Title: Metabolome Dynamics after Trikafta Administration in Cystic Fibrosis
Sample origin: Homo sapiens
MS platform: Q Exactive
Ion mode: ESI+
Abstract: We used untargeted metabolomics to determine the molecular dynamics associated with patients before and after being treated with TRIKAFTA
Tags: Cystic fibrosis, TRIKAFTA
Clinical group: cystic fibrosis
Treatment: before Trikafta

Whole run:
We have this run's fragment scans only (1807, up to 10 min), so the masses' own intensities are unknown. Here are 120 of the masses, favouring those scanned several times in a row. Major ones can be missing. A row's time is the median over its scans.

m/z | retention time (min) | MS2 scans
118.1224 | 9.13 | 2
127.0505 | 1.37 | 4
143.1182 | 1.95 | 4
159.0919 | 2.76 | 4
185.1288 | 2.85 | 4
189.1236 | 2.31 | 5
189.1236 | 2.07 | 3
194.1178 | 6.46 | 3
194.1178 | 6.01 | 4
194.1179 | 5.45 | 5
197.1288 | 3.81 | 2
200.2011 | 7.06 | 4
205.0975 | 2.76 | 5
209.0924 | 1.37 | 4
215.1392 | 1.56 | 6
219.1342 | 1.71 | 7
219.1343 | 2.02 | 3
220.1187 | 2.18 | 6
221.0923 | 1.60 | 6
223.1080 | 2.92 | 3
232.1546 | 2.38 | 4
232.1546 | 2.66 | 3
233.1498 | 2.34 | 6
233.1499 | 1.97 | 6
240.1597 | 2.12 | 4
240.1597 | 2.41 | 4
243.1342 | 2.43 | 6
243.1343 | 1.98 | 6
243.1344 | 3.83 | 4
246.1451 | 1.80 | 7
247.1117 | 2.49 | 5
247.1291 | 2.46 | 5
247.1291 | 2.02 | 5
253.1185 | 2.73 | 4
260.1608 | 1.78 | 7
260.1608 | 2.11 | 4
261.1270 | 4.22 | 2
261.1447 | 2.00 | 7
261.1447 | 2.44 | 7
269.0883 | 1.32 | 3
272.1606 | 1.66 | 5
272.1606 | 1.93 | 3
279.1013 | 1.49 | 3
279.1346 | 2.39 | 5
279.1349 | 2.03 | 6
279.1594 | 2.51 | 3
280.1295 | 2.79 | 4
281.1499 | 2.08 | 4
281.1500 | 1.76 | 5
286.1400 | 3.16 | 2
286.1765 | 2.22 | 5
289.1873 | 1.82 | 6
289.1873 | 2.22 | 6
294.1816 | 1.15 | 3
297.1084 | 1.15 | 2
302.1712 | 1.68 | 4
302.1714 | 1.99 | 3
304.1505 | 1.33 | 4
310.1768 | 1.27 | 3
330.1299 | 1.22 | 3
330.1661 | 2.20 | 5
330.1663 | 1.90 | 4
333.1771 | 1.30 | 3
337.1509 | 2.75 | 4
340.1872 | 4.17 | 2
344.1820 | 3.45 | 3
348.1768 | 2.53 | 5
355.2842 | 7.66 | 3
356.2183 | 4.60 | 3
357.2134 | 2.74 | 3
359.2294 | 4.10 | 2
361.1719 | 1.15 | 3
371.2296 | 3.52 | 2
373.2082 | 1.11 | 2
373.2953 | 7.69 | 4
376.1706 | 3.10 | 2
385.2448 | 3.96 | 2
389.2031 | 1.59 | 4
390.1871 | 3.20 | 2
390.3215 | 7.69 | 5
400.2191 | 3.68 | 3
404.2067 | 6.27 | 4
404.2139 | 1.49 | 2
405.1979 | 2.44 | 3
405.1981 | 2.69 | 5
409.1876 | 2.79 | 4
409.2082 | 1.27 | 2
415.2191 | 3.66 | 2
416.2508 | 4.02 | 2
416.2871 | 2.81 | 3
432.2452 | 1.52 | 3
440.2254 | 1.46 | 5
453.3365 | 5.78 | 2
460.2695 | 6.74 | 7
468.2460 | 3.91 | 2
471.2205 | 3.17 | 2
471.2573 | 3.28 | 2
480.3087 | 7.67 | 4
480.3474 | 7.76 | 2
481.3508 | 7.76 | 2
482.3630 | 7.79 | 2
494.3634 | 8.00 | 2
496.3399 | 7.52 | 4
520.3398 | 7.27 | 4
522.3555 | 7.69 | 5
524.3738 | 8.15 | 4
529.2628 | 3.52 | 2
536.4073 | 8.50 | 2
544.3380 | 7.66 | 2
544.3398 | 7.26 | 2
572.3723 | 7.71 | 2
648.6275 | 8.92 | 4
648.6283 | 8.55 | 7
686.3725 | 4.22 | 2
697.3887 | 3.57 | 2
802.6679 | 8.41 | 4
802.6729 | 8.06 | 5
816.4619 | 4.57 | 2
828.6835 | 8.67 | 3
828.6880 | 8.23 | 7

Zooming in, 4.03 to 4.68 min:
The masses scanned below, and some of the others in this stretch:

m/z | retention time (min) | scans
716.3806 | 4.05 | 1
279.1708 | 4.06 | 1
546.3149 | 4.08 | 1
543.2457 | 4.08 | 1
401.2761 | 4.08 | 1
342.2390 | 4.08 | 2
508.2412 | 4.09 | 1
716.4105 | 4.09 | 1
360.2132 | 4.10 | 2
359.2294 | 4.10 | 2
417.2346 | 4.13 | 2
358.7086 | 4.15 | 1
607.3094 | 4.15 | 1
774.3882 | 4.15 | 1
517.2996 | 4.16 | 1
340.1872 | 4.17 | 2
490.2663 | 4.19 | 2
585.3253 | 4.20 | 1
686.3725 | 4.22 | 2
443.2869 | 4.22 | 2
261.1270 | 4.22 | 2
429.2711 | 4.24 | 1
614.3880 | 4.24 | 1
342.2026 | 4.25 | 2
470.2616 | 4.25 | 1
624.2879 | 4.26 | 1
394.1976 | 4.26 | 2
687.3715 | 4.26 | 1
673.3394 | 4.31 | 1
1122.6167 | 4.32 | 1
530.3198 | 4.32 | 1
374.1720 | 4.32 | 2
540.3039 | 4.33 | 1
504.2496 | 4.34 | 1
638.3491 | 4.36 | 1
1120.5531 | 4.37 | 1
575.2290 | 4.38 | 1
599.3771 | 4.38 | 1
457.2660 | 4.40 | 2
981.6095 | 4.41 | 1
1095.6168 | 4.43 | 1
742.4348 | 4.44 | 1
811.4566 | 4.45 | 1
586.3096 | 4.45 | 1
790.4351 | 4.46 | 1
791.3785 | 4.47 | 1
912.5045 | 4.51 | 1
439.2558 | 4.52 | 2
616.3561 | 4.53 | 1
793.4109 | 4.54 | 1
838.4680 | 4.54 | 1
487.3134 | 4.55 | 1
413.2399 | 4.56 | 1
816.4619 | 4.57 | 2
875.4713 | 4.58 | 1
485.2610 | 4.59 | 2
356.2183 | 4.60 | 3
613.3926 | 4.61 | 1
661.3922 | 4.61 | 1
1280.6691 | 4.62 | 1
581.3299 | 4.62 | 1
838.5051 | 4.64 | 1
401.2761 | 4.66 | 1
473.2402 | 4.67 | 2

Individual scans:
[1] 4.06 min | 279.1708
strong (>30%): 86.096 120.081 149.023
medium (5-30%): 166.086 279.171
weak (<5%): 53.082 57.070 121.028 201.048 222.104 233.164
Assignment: Fragments: 166.086 C9H12NO2+, 149.023 C8H5O3+, 120.081 C8H10N+, 86.096 C5H12N+. Ion formula C15H23N2O3+; adduct and structure open. Confidence 1.00. Likely class: Carboxylic acids and derivatives.

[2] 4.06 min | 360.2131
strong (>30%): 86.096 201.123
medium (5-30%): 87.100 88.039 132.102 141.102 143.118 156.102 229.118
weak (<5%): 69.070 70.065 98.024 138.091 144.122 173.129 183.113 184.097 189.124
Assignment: Fragments: 201.123 C9H17N2O3+, 86.096 C5H12N+. C16H30N3O6+; most likely C16H29N3O6 as [M+H]+. No structure assigned. Confidence 0.96. Likely class: Polypeptides.
Ranked candidates for C16H29N3O6 [M+H]+: Asp-Ile-Ile, CCC(C)C(NC(=O)C(NC(=O)C(N)CC(=O)O)C(C)CC)C(=O)O 11%; Asp-Leu-Ile, CCC(C)C(NC(=O)C(CC(C)C)NC(=O)C(N)CC(=O)O)C(=O)O 8%; Asp-Leu-Leu, CC(C)CC(NC(=O)C(CC(C)C)NC(=O)C(N)CC(=O)O)C(=O)O 7%; Asp-Ile-Leu, CCC(C)C(NC(=O)C(N)CC(=O)O)C(=O)NC(CC(C)C)C(=O)O 7%; none of these 67%

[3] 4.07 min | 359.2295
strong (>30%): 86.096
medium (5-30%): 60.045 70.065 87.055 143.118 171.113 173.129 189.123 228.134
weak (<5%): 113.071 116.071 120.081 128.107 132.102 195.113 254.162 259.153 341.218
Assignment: C16H31N4O5+; most likely C16H30N4O5 as [M+H]+. No structure assigned. Confidence 0.94. Likely class: Polypeptides.

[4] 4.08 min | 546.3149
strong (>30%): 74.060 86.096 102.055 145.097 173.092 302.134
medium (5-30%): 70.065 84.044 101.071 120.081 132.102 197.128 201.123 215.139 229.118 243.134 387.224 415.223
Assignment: Fragments: 173.092 C7H13N2O3+, 145.097 C6H13N2O2+, 86.096 C5H12N+. C24H44N5O9+; most likely C24H43N5O9 as [M+H]+. No structure assigned. Confidence 0.91. Likely class: Carboxylic acids and derivatives.

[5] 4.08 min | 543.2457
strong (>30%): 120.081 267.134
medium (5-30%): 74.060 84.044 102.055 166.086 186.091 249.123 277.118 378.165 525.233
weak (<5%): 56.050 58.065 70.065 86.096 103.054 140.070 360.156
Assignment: C27H35N4O8+; most likely C27H34N4O8 as [M+H]+. No structure assigned. Confidence 0.94.
Ranked candidates for C27H34N4O8 [M+H]+: CC(O)C(NC(=O)C(CCC(=O)O)NC(=O)C(N)Cc1ccccc1)C(=O)NC(Cc1ccccc1)C(=O)O (in silico) 16%; none of these 84%

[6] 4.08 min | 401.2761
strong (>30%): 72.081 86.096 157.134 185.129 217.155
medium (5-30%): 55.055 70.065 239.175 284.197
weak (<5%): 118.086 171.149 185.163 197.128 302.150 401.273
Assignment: C19H37N4O5+; most likely C19H36N4O5 as [M+H]+. No structure assigned. Confidence 1.00. Likely class: Polypeptides.
Ranked candidates for C19H36N4O5 [M+H]+: CCC(C)C(NC(=O)C(C)N)C(=O)NC(C(=O)NC(C(=O)O)C(C)C)C(C)C 29%; CC(C)CC(NC(=O)C(C)N)C(=O)NC(C(=O)NC(C(=O)O)C(C)C)C(C)C (in silico) 3%; none of these 68%

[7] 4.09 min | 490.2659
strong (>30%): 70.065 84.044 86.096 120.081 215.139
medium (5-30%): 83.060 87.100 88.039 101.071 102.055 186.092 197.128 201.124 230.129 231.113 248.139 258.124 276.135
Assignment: C24H36N5O6+; most likely C24H35N5O6 as [M+H]+. No structure assigned. Confidence 0.98. Likely class: Polypeptides.
Ranked candidates for C24H35N5O6 [M+H]+: CC(C)C(NC(=O)C1CCCN1C(=O)C(Cc1ccccc1)NC(=O)C(N)CCC(N)=O)C(=O)O (in silico) 22%; none of these 78%

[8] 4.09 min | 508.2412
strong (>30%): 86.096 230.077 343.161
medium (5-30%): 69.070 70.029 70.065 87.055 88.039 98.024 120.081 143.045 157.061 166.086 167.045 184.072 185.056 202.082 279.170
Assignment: C23H34N5O8+; most likely C23H33N5O8 as [M+H]+. No structure assigned. Confidence 0.99. Likely class: Polypeptides.
Ranked candidates for C23H33N5O8 [M+H]+: CCC(C)C(NC(=O)C(CC(=O)O)NC(=O)C(N)CC(N)=O)C(=O)NC(Cc1ccccc1)C(=O)O (in silico) 8%; CC(C)CC(NC(=O)C(CC(=O)O)NC(=O)C(N)CC(N)=O)C(=O)NC(Cc1ccccc1)C(=O)O (in silico) 4%; none of these 88%

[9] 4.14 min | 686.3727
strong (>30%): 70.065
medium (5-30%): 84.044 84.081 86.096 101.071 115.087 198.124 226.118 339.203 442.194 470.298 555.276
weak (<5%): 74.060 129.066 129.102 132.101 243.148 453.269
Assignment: Fragment formulas: 226.118 C10H16N3O3+, 115.087 C5H11N2O+, 70.065 C4H8N+. Tentative composition C30H52N7O11+. Confidence 0.56.
Ranked candidates for C30H51N7O11 [M+H]+: CCC(C)C(NC(=O)C(CCC(N)=O)NC(=O)C1CCCN1C(=O)C(NC(=O)C(N)CC(=O)O)C(C)CC)C(=O)NC(C(=O)O)C(C)O (in silico) 5%; CCC(C)C(NC(=O)C(CCC(N)=O)NC(=O)C1CCCN1C(=O)C(CC(=O)O)NC(=O)C(NC(=O)C(N)CC(C)C)C(C)O)C(=O)O 5%; CC(C)CC(NC(=O)C(CC(C)C)NC(=O)C1CCCN1C(=O)C(CCC(=O)O)NC(=O)C(N)CC(N)=O)C(=O)NC(C(=O)O)C(C)O 4%; none of these 86%

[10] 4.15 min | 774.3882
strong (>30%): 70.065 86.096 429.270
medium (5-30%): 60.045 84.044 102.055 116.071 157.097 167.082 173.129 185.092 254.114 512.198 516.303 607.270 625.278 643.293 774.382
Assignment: Low-mass fragments fit 167.082 C8H11N2O2+, 157.097 C7H13N2O2+, 86.096 C5H12N+, 84.044 C4H6NO+, 70.065 C4H8N+. Often a marker: 86.096 (leucine or isoleucine immonium), 84.044 (glutamate or glutamine fragment), 70.065 (proline immonium); isomers are possible.

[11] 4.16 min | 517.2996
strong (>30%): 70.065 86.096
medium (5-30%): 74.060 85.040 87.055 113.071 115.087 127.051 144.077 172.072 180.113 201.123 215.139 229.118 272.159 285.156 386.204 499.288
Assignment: Low-mass fragments fit 172.072 C6H10N3O3+, 144.077 C5H10N3O2+, 127.051 C5H7N2O2+, 86.096 C5H12N+, 70.065 C4H8N+. Often a marker: 86.096 (leucine or isoleucine immonium), 70.065 (proline immonium); isomers are possible.

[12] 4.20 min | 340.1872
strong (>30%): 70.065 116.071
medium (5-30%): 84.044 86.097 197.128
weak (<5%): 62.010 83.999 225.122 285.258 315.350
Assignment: Assigned product ions: 197.128 C10H17N2O2+, 116.071 C5H10NO2+, 86.097 C5H12N+, 84.044 C4H6NO+, 70.065 C4H8N+. [M+H]+ of C16H25N3O5; a weak lead is CCC(C)C(NC(=O)C1CCC(=O)N1)C(=O)N1CCCC1C(=O)O or something close to it. Confidence 0.60.

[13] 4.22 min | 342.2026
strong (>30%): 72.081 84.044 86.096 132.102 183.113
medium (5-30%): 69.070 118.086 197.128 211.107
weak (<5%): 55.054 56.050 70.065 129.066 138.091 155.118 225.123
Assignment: C16H28N3O5+; most likely C16H27N3O5 as [M+H]+. No structure assigned. Confidence 0.82. Likely class: Carboxylic acids and derivatives.
Ranked candidates for C16H27N3O5 [M+H]+: CC(C)CC(NC(=O)C(NC(=O)C1CCC(=O)N1)C(C)C)C(=O)O (in silico) 9%; CCC(C)C(NC(=O)C(NC(=O)C1CCC(=O)N1)C(C)C)C(=O)O (in silico) 4%; none of these 87%

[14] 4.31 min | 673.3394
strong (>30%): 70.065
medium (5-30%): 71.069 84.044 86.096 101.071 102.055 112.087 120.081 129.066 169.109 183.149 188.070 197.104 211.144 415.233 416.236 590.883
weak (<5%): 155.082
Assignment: C32H46N7O9+; most likely C32H45N7O9 as [M+H]+. No structure assigned. What was isolated is the M+1 isotope of that ion. Confidence 0.80.

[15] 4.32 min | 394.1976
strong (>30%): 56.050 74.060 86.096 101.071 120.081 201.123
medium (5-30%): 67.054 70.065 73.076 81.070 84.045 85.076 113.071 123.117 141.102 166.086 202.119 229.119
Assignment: Fragment formulas: 201.123 C9H17N2O3+, 120.081 C8H10N+, 101.071 C4H9N2O+, 86.096 C5H12N+. C19H28N3O6+; most likely C19H27N3O6 as [M+H]+. No structure assigned. Confidence 1.00.
Ranked candidates for C19H27N3O6 [M+H]+: Asp-Ile-Phe, CCC(C)C(NC(=O)C(N)CC(=O)O)C(=O)NC(Cc1ccccc1)C(=O)O 10%; Asp-Leu-Phe, CC(C)CC(NC(=O)C(N)CC(=O)O)C(=O)NC(Cc1ccccc1)C(=O)O 9%; none of these 81%

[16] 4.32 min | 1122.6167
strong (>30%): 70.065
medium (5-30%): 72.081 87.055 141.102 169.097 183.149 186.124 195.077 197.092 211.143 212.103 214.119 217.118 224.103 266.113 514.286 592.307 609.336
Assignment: C50H84N13O16+; most likely C25H40N6O8 as [2M+NH4]+. No structure assigned. Another ion of the same compound would help confirm this. Confidence 0.71.

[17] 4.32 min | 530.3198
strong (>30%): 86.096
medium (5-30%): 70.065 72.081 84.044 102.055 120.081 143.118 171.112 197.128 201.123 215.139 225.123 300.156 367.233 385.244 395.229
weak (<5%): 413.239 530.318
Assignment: C24H44N5O8+; most likely C24H43N5O8 as [M+H]+. No structure assigned. Confidence 0.86. Likely class: Carboxylic acids and derivatives. This scan alone may not settle the call.

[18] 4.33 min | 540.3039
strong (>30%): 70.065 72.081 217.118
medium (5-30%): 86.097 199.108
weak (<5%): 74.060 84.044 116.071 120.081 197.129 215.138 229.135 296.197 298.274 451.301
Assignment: Tentative composition C23H43N5NaO8+. Another ion of the same compound would help confirm this. Confidence 0.62.

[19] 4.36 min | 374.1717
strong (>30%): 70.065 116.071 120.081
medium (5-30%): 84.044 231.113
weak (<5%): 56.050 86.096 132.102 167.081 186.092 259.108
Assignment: [M+H]+ of C19H23N3O5; a weak lead is O=C1CCC(C(=O)NC(Cc2ccccc2)C(=O)N2CCCC2C(=O)O)N1 or something close to it. Confidence 0.62.

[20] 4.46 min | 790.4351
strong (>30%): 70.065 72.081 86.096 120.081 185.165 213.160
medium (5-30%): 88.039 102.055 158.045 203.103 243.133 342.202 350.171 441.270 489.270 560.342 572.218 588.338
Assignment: Low-mass fragments fit 120.081 C8H10N+, 88.039 C3H6NO2+, 86.096 C5H12N+, 72.081 C4H10N+, 70.065 C4H8N+. Often a marker: 120.081 (phenylalanine immonium), 86.096 (leucine or isoleucine immonium), 70.065 (proline immonium); isomers are possible.

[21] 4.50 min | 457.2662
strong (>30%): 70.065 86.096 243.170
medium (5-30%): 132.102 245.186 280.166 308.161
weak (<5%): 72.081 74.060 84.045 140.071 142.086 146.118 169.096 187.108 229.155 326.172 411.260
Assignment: C21H37N4O7+; most likely C21H36N4O7 as [M+H]+. No structure assigned. This scan alone may not settle the call. Confidence 0.80.

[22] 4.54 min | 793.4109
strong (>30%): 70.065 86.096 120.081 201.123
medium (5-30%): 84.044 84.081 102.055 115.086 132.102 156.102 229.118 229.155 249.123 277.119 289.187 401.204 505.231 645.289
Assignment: Low-mass fragments fit 120.081 C8H10N+, 115.086 C5H11N2O+, 102.055 C4H8NO2+, 86.096 C5H12N+, 70.065 C4H8N+. Often a marker: 120.081 (phenylalanine immonium), 86.096 (leucine or isoleucine immonium), 70.065 (proline immonium); isomers are possible.

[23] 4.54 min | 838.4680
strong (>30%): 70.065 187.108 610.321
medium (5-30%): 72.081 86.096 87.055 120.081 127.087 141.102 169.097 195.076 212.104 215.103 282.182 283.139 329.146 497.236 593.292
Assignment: Tentative composition C38H64N9O12+. Confidence 0.52.

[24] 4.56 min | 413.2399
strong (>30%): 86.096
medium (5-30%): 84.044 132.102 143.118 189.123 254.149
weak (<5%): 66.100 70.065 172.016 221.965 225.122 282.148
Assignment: Fragment formulas: 132.102 C6H14NO2+, 86.096 C5H12N+. C19H33N4O6+; most likely C19H32N4O6 as [M+H]+. No structure assigned. Confidence 0.78.

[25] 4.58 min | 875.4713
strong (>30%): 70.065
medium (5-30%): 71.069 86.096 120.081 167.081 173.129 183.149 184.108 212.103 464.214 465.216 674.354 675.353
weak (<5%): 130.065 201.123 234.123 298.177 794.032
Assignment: C41H64N9O12+; most likely C41H63N9O12 as [M+H]+. No structure assigned. What was isolated is the M+1 isotope of that ion. Confidence 0.89.

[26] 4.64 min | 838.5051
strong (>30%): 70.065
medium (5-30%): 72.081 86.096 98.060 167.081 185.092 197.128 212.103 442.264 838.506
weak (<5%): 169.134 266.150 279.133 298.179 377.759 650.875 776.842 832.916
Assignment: Low-mass fragments fit 98.060 C5H8NO+, 86.096 C5H12N+, 72.081 C4H10N+, 70.065 C4H8N+. Often a marker: 70.065 (proline immonium); isomers are possible.

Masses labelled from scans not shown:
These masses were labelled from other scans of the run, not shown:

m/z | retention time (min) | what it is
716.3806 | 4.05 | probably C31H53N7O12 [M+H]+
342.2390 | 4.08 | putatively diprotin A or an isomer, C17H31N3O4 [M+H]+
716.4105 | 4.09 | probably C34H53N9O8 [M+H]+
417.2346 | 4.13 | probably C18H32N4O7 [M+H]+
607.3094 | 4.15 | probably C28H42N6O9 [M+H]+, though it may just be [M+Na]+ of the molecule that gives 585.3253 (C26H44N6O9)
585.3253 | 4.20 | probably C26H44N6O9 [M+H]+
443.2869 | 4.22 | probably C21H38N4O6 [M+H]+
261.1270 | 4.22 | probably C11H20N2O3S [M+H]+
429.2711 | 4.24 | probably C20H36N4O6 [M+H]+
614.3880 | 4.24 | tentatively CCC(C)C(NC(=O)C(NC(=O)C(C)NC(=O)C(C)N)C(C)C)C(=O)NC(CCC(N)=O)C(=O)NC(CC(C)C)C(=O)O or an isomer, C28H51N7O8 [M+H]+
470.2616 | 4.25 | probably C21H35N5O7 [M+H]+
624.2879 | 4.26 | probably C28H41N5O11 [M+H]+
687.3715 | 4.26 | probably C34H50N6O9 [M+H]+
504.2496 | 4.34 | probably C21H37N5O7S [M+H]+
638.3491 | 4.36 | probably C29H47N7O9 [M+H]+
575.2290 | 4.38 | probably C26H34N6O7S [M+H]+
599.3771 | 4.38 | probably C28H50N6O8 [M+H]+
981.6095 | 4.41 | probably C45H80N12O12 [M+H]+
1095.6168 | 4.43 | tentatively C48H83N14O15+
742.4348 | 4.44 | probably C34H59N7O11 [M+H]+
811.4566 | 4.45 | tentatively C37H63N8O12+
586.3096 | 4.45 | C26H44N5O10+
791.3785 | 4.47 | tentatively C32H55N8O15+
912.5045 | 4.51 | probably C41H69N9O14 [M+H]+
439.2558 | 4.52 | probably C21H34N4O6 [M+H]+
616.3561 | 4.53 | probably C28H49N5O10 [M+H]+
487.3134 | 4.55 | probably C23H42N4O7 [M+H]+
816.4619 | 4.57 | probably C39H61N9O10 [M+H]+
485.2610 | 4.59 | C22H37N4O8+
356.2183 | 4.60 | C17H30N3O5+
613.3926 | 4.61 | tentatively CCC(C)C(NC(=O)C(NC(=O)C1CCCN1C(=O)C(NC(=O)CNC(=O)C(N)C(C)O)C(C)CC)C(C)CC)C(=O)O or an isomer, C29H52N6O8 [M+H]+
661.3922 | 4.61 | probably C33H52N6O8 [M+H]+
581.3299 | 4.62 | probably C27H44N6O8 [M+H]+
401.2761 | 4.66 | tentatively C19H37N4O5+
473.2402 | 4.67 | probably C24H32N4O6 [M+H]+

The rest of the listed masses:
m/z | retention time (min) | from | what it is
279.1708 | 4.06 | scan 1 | C15H23N2O3+
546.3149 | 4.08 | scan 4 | probably C24H43N5O9 [M+H]+
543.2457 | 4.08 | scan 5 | probably C27H34N4O8 [M+H]+
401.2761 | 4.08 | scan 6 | probably C19H36N4O5 [M+H]+
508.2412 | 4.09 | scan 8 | probably C23H33N5O8 [M+H]+
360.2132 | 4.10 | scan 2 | probably C16H29N3O6 [M+H]+
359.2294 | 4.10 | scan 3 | probably C16H30N4O5 [M+H]+
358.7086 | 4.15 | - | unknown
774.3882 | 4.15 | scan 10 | unknown
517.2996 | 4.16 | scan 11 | unknown
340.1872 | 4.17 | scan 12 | tentatively CCC(C)C(NC(=O)C1CCC(=O)N1)C(=O)N1CCCC1C(=O)O or an isomer, C16H25N3O5 [M+H]+
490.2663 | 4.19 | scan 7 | probably C24H35N5O6 [M+H]+
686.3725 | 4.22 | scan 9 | tentatively C30H52N7O11+
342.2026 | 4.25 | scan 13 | probably C16H27N3O5 [M+H]+
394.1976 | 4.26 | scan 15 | probably C19H27N3O6 [M+H]+
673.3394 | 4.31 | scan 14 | perhaps an isotope peak of C32H46N7O9+
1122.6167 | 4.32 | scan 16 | probably C25H40N6O8 [2M+NH4]+
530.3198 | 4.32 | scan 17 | probably C24H43N5O8 [M+H]+
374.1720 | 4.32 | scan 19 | tentatively O=C1CCC(C(=O)NC(Cc2ccccc2)C(=O)N2CCCC2C(=O)O)N1 or an isomer, C19H23N3O5 [M+H]+
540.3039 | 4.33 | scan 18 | tentatively C23H43N5NaO8+
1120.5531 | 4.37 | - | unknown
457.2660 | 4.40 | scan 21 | probably C21H36N4O7 [M+H]+
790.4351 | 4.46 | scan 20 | unknown
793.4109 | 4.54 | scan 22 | unknown
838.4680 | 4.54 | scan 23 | tentatively C38H64N9O12+
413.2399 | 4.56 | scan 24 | probably C19H32N4O6 [M+H]+
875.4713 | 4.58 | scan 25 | perhaps an isotope peak of C41H64N9O12+
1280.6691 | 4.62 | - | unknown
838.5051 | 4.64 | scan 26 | unknown